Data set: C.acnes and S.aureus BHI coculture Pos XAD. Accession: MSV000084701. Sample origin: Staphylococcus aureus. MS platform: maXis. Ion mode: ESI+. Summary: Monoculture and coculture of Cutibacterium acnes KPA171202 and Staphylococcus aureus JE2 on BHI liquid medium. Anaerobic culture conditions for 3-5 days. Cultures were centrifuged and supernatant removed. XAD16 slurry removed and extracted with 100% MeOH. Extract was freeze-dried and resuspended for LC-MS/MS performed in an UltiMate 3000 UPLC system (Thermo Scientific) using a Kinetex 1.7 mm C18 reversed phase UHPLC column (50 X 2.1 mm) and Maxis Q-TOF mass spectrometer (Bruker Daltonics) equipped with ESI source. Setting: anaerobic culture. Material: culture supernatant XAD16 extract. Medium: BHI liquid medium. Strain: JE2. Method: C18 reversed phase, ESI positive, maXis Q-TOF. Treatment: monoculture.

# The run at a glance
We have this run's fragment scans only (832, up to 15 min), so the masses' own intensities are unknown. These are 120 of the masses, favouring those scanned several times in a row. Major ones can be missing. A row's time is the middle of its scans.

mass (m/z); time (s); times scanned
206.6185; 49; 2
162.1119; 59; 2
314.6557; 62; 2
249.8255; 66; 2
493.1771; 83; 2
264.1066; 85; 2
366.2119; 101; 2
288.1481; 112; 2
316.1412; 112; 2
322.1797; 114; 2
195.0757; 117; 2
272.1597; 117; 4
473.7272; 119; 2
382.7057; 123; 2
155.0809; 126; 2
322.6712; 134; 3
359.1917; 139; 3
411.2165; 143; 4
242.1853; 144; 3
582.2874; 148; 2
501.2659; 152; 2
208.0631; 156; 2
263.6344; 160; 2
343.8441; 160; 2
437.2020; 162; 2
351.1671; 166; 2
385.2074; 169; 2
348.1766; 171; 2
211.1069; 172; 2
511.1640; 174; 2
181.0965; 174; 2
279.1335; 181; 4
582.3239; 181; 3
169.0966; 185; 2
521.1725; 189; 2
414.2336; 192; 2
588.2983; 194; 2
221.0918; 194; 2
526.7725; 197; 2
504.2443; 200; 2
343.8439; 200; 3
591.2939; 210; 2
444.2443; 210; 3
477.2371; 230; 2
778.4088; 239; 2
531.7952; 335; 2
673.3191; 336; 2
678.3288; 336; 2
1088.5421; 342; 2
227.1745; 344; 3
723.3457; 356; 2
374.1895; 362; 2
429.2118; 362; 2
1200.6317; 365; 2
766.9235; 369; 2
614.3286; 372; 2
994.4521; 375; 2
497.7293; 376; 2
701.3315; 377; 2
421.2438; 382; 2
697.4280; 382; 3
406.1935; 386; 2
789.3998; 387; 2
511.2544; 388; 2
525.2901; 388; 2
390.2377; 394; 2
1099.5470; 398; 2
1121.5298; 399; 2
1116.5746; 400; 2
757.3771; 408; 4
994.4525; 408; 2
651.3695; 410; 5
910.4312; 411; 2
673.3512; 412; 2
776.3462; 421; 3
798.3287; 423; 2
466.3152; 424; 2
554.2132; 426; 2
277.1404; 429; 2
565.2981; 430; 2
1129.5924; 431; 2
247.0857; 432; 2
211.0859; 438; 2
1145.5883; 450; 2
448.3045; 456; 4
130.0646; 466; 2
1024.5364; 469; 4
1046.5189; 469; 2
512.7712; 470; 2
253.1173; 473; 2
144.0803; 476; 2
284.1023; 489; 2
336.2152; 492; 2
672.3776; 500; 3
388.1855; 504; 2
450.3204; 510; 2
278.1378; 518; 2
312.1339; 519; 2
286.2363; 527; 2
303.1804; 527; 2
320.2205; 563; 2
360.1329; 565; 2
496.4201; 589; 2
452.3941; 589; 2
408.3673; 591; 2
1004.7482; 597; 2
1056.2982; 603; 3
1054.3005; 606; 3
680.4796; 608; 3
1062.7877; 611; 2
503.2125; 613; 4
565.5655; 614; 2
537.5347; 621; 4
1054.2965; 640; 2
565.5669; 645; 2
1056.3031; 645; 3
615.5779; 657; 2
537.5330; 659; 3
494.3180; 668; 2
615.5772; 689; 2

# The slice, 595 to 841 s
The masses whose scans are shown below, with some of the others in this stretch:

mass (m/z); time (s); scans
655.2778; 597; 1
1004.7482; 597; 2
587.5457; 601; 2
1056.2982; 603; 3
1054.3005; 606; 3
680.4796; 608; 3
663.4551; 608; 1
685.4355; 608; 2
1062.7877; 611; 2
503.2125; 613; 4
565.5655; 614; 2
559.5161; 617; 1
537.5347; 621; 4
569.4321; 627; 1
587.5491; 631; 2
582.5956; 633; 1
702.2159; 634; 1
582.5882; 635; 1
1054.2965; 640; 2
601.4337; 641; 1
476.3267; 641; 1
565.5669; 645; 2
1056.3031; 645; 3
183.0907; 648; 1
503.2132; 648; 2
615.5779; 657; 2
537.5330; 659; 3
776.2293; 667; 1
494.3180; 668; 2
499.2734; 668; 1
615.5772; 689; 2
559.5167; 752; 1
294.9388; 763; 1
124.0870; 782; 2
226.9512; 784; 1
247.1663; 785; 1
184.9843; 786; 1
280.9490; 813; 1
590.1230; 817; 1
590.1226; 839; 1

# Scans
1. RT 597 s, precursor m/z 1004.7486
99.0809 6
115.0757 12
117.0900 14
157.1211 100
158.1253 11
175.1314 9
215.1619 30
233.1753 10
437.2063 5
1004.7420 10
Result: Fragments with one fitting formula: 115.0757 C6H11O2+, 99.0809 C6H11O+. No formula scored well. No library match.

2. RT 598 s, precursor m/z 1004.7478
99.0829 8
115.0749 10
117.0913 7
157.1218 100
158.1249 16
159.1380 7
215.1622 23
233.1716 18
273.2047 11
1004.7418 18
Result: Fragments with one fitting formula: 159.1380 C9H19O2+, 157.1218 C9H17O2+, 117.0913 C6H13O2+, 115.0749 C6H11O2+. No formula scored well. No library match.

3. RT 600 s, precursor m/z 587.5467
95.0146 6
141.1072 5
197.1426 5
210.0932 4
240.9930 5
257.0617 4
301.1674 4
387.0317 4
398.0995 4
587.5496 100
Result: Composition C36H72N2NaO2+; not identified further. Another ion of the same compound would help confirm this.

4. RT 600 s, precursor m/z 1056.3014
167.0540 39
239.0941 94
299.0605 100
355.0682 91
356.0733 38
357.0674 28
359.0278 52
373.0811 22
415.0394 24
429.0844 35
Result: Likely siloxane background ion.

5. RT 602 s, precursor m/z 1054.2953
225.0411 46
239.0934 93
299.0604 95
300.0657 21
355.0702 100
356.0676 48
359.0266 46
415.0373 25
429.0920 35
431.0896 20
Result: Likely siloxane background ion.

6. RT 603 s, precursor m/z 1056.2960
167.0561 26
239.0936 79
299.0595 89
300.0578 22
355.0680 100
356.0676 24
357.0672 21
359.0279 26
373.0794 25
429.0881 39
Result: Likely siloxane background ion.

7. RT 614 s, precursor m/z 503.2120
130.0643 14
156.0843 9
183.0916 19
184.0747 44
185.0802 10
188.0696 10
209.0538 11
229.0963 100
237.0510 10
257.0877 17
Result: Fragments with one fitting formula: 130.0643 C9H8N+. No formula scored well. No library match.

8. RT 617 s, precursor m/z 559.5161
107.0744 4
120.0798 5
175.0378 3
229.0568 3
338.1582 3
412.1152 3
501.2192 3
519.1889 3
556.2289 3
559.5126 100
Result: Ion formula probably C34H68N2NaO2+. Another ion of the same compound would help confirm this.

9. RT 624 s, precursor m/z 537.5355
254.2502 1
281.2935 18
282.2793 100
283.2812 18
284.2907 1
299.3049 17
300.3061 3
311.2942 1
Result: Tentatively N-[2-(hexadecanoylamino)ethyl]hexadecanamide, CCCCCCCCCCCCCCCC(=O)NCCNC(=O)CCCCCCCCCCCCCCC or a related isomer (C34H68N2O2, [M+H]+).
Peak formulas, by exact mass:
m/z 299.3049 C18H39N2O+
m/z 282.2793 C18H36NO+
m/z 281.2935 C18H37N2+

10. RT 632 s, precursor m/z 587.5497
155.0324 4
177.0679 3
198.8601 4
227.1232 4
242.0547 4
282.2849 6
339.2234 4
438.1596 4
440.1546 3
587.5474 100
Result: Ion formula probably C36H72N2NaO2+. Another ion of the same compound would help confirm this.

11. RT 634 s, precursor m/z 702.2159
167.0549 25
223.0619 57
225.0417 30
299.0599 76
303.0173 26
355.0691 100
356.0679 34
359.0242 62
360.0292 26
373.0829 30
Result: Likely siloxane background ion.

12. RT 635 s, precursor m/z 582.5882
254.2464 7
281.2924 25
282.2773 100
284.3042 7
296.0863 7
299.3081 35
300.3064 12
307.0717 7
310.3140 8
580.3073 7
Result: Ion formula probably C36H76N3O2+. Another ion of the same compound would help confirm this.
Peak formulas, by exact mass:
m/z 284.3042 C17H38N3+
m/z 282.2773 C18H36NO+
m/z 281.2924 C18H37N2+
m/z 254.2464 C16H32NO+

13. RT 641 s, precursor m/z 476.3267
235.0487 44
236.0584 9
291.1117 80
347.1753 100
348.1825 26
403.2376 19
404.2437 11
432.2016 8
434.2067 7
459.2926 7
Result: [M+NH4]+ of C28H43O3P; best candidate, uncertain: bis(2,4-ditert-butylphenyl) hydrogen phosphite, CC(C)(C)c1ccc(OP(O)Oc2ccc(C(C)(C)C)cc2C(C)(C)C)c(C(C)(C)C)c1. Likely class: Benzene and substituted derivatives.
Candidates for C28H43O3P [M+NH4]+, with the chance of each:
bis(2,4-ditert-butylphenyl) hydrogen phosphite, CC(C)(C)c1ccc(OP(O)Oc2ccc(C(C)(C)C)cc2C(C)(C)C)c(C(C)(C)C)c1, p=57%
none of these, p=43%
Peak formulas, by exact mass:
m/z 404.2437 C24H37O3P+•
m/z 403.2376 C24H36O3P+ (C4H11N lost)
m/z 348.1825 C20H29O3P+•
m/z 347.1753 C20H28O3P+
m/z 291.1117 C16H20O3P+

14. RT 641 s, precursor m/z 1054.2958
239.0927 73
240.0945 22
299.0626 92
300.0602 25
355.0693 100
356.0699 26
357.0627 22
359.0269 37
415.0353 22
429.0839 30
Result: Likely siloxane background ion.

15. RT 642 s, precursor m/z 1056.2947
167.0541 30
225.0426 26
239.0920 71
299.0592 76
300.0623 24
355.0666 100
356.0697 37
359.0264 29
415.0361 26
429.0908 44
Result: Likely siloxane background ion.

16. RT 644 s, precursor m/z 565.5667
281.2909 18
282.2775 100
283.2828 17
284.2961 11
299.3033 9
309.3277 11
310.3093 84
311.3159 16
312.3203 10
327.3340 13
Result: Tentatively N-[2-(hexadecanoylamino)ethyl]octadecanamide, CCCCCCCCCCCCCCCCCC(=O)NCCNC(=O)CCCCCCCCCCCCCCC or a related isomer (C36H72N2O2, [M+H]+). This scan alone may not settle the call.
Peak formulas, by exact mass:
m/z 327.3340 C20H43N2O+
m/z 310.3093 C20H40NO+
m/z 299.3033 C18H39N2O+
m/z 282.2775 C18H36NO+

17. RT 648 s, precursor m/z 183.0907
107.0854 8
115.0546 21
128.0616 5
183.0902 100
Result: Tentatively Harman, Cc1nccc2c1[nH]c1ccccc12 or a related isomer (C12H10N2, [M+H]+).
Candidates for C12H10N2 [M+H]+, with the chance of each:
Harman, Cc1nccc2c1[nH]c1ccccc12, p=41%
1H-pyrido[2,1-b]quinazoline, C1=CCC2=CN3C=CC=CC3=NC2=C1, p=5%
Marinoquinoline A, Cc1nc2ccccc2c2cc[nH]c12, p=3%
none of these, p=51%
Peak formulas, by exact mass:
m/z 183.0902 precursor
m/z 128.0616 C10H8+•
m/z 115.0546 C9H7+ (C3H4N2 lost)

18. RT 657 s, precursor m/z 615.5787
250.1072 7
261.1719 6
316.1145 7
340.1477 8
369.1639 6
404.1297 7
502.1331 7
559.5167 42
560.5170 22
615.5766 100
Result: Composition C38H76N2NaO2+; not identified further. Another ion of the same compound would help confirm this.

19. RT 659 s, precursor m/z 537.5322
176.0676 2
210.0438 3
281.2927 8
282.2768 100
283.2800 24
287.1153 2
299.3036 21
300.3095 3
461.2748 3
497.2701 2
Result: Tentatively N-[2-(hexadecanoylamino)ethyl]hexadecanamide, CCCCCCCCCCCCCCCC(=O)NCCNC(=O)CCCCCCCCCCCCCCC or a related isomer (C34H68N2O2, [M+H]+). Likely class: Fatty Acyls.
Peak formulas, by exact mass:
m/z 299.3036 C18H39N2O+
m/z 282.2768 C18H36NO+
m/z 281.2927 C18H37N2+

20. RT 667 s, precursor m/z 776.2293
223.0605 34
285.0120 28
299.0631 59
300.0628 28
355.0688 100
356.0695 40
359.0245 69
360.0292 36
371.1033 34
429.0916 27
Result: Likely siloxane background ion.

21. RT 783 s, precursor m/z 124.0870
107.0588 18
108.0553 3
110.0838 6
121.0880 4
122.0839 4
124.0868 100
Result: Ion formula probably C6H10N3+.

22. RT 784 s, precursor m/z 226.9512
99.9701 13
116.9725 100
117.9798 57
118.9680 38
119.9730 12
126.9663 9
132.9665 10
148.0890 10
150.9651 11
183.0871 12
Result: Likely salt cluster ion. This scan alone may not settle the call.

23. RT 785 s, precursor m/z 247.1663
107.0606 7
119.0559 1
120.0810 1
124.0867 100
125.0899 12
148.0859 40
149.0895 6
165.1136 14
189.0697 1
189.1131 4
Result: Ion formula probably C12H19N6+.
Peak formulas, by exact mass:
m/z 165.1136 C8H13N4+ (C4H6N2 lost)
m/z 148.0859 C8H10N3+ (C4H9N3 lost)
m/z 124.0867 C6H10N3+
m/z 107.0606 C6H7N2+

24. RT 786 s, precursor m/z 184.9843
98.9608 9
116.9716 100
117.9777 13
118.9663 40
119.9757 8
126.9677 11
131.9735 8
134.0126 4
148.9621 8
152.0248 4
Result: Likely inorganic or metal-containing ion.

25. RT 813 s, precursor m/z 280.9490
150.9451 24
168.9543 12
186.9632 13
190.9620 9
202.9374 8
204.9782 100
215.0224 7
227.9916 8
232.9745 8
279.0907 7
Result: Likely inorganic or metal-containing ion.

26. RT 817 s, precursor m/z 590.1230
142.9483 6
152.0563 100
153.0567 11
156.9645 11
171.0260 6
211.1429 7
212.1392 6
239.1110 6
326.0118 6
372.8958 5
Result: Tentatively Nc1nc2c(ncn2C2OC(CO)C(OP(=O)(O)OCC3OC(n4ccc(=O)[nH]c4=O)C(O)C3O)C2O)c(=O)[nH]1 or a related isomer (C19H24N7O13P, [M+H]+).
Candidates for C19H24N7O13P [M+H]+, with the chance of each:
Nc1nc2c(ncn2C2OC(CO)C(OP(=O)(O)OCC3OC(n4ccc(=O)[nH]c4=O)C(O)C3O)C2O)c(=O)[nH]1, p=25%
N=c1nc(O)c2ncn(C3OC(COP(=O)(O)OC4C(O)C(CO)OC4n4ccc(O)nc4=O)C(O)C3O)c2[nH]1, p=18%
Nc1nc2c(ncn2C2OC(COP(=O)(O)OC3C(CO)OC(n4ccc(=O)[nH]c4=O)C3O)C(O)C2O)c(=O)[nH]1, p=11%
Nc1nc2c(ncn2C2OC(CO)C(OP(=O)(O)OC3C(CO)OC(n4ccc(=O)[nH]c4=O)C3O)C2O)c(=O)[nH]1, p=5%
Nc1nc2c(ncn2C2OC(CO)C(OP(=O)(O)OC3C(O)C(CO)OC3n3ccc(=O)[nH]c3=O)C2O)c(=O)[nH]1, p=4%
none of these, p=37%
Peak formulas, by exact mass:
m/z 239.1110 C9H19O7+
m/z 152.0563 C5H6N5O+

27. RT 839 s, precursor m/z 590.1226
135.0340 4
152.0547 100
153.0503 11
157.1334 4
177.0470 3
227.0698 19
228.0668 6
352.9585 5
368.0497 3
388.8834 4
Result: C19H25N7O13P+; most likely C19H24N7O13P as [M+H]+. No structure assigned.
Candidates for C19H24N7O13P [M+H]+, with the chance of each:
Nc1nc2c(ncn2C2OC(CO)C(OP(=O)(O)OCC3OC(n4ccc(=O)[nH]c4=O)C(O)C3O)C2O)c(=O)[nH]1, p=10%
N=c1nc(O)c2ncn(C3OC(COP(=O)(O)OC4C(O)C(CO)OC4n4ccc(O)nc4=O)C(O)C3O)c2[nH]1, p=6%
Nc1nc2c(ncn2C2OC(COP(=O)(O)OC3C(CO)OC(n4ccc(=O)[nH]c4=O)C3O)C(O)C2O)c(=O)[nH]1, p=5%
Nc1nc2c(ncn2C2OC(COP(=O)(O)OCC3OC(n4ccc(=O)[nH]c4=O)C(O)C3O)C(O)C2O)c(=O)[nH]1, p=4%
none of these, p=75%
Peak formulas, by exact mass:
m/z 227.0698 C14H11O3+
m/z 153.0503 C3H9N2O5+
m/z 152.0547 C4H10NO5+

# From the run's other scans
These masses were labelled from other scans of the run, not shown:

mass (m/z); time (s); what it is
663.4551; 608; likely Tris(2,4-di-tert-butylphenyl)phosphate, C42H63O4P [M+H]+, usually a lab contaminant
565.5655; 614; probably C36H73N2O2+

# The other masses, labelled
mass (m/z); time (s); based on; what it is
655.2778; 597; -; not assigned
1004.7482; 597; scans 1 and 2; not assigned
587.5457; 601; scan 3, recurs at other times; probably C36H72N2NaO2+ (perhaps background, or a peak's tail)
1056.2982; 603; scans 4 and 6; probably a siloxane background ion
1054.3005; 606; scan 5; probably a siloxane background ion
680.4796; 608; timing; probably [M+NH4]+ of the molecule that gives 663.4551 (likely Tris(2,4-di-tert-butylphenyl)phosphate), usually a lab contaminant
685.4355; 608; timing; probably [M+Na]+ of the molecule that gives 663.4551 (likely Tris(2,4-di-tert-butylphenyl)phosphate), usually a lab contaminant
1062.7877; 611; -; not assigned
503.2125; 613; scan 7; not assigned
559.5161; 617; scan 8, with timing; probably [M+Na]+ of the molecule that gives 537.5347 (tentatively N-[2-(hexadecanoylamino)ethyl]hexadecanamide or an isomer), usually a lab contaminant
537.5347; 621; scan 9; tentatively N-[2-(hexadecanoylamino)ethyl]hexadecanamide or an isomer, C34H68N2O2 [M+H]+, usually a lab contaminant
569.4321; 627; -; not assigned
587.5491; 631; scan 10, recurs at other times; tentatively C36H72N2NaO2+ (perhaps background, or a peak's tail)
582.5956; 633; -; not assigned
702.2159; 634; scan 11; probably a siloxane background ion
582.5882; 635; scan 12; tentatively C36H76N3O2+
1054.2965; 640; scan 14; probably a siloxane background ion
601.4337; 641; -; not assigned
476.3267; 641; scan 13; tentatively bis(2,4-ditert-butylphenyl) hydrogen phosphite, C28H43O3P [M+NH4]+, usually a lab contaminant
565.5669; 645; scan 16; tentatively N-[2-(hexadecanoylamino)ethyl]octadecanamide or an isomer, C36H72N2O2 [M+H]+, usually a lab contaminant
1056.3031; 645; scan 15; probably a siloxane background ion
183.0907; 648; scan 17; tentatively Harman or an isomer, C12H10N2 [M+H]+
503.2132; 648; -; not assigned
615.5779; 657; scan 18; probably C38H76N2NaO2+
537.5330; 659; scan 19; tentatively N-[2-(hexadecanoylamino)ethyl]hexadecanamide or an isomer, C34H68N2O2 [M+H]+, usually a lab contaminant
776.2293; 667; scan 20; probably a siloxane background ion
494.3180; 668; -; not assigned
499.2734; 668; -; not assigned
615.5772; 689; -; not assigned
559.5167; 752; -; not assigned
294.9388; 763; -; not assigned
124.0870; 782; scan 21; tentatively C6H10N3+
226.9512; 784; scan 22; probably a salt cluster ion
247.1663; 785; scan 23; tentatively C12H19N6+
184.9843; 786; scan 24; probably an inorganic or metal-containing ion
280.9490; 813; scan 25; probably an inorganic or metal-containing ion
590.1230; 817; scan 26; tentatively Nc1nc2c(ncn2C2OC(CO)C(OP(=O)(O)OCC3OC(n4ccc(=O)[nH]c4=O)C(O)C3O)C2O)c(=O)[nH]1 or an isomer, C19H24N7O13P [M+H]+
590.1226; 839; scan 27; probably C19H24N7O13P [M+H]+

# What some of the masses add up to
- At 608 s, 3 masses probably come from one molecule, likely Tris(2,4-di-tert-butylphenyl)phosphate (C42H63O4P), usually a lab contaminant: 663.4551 [M+H]+, 685.4355 [M+Na]+ and 680.4796 [M+NH4]+.
- At 621 s, 2 masses probably come from one molecule, tentatively N-[2-(hexadecanoylamino)ethyl]hexadecanamide or an isomer (C34H68N2O2), usually a lab contaminant: 537.5347 [M+H]+ and 559.5161 [M+Na]+.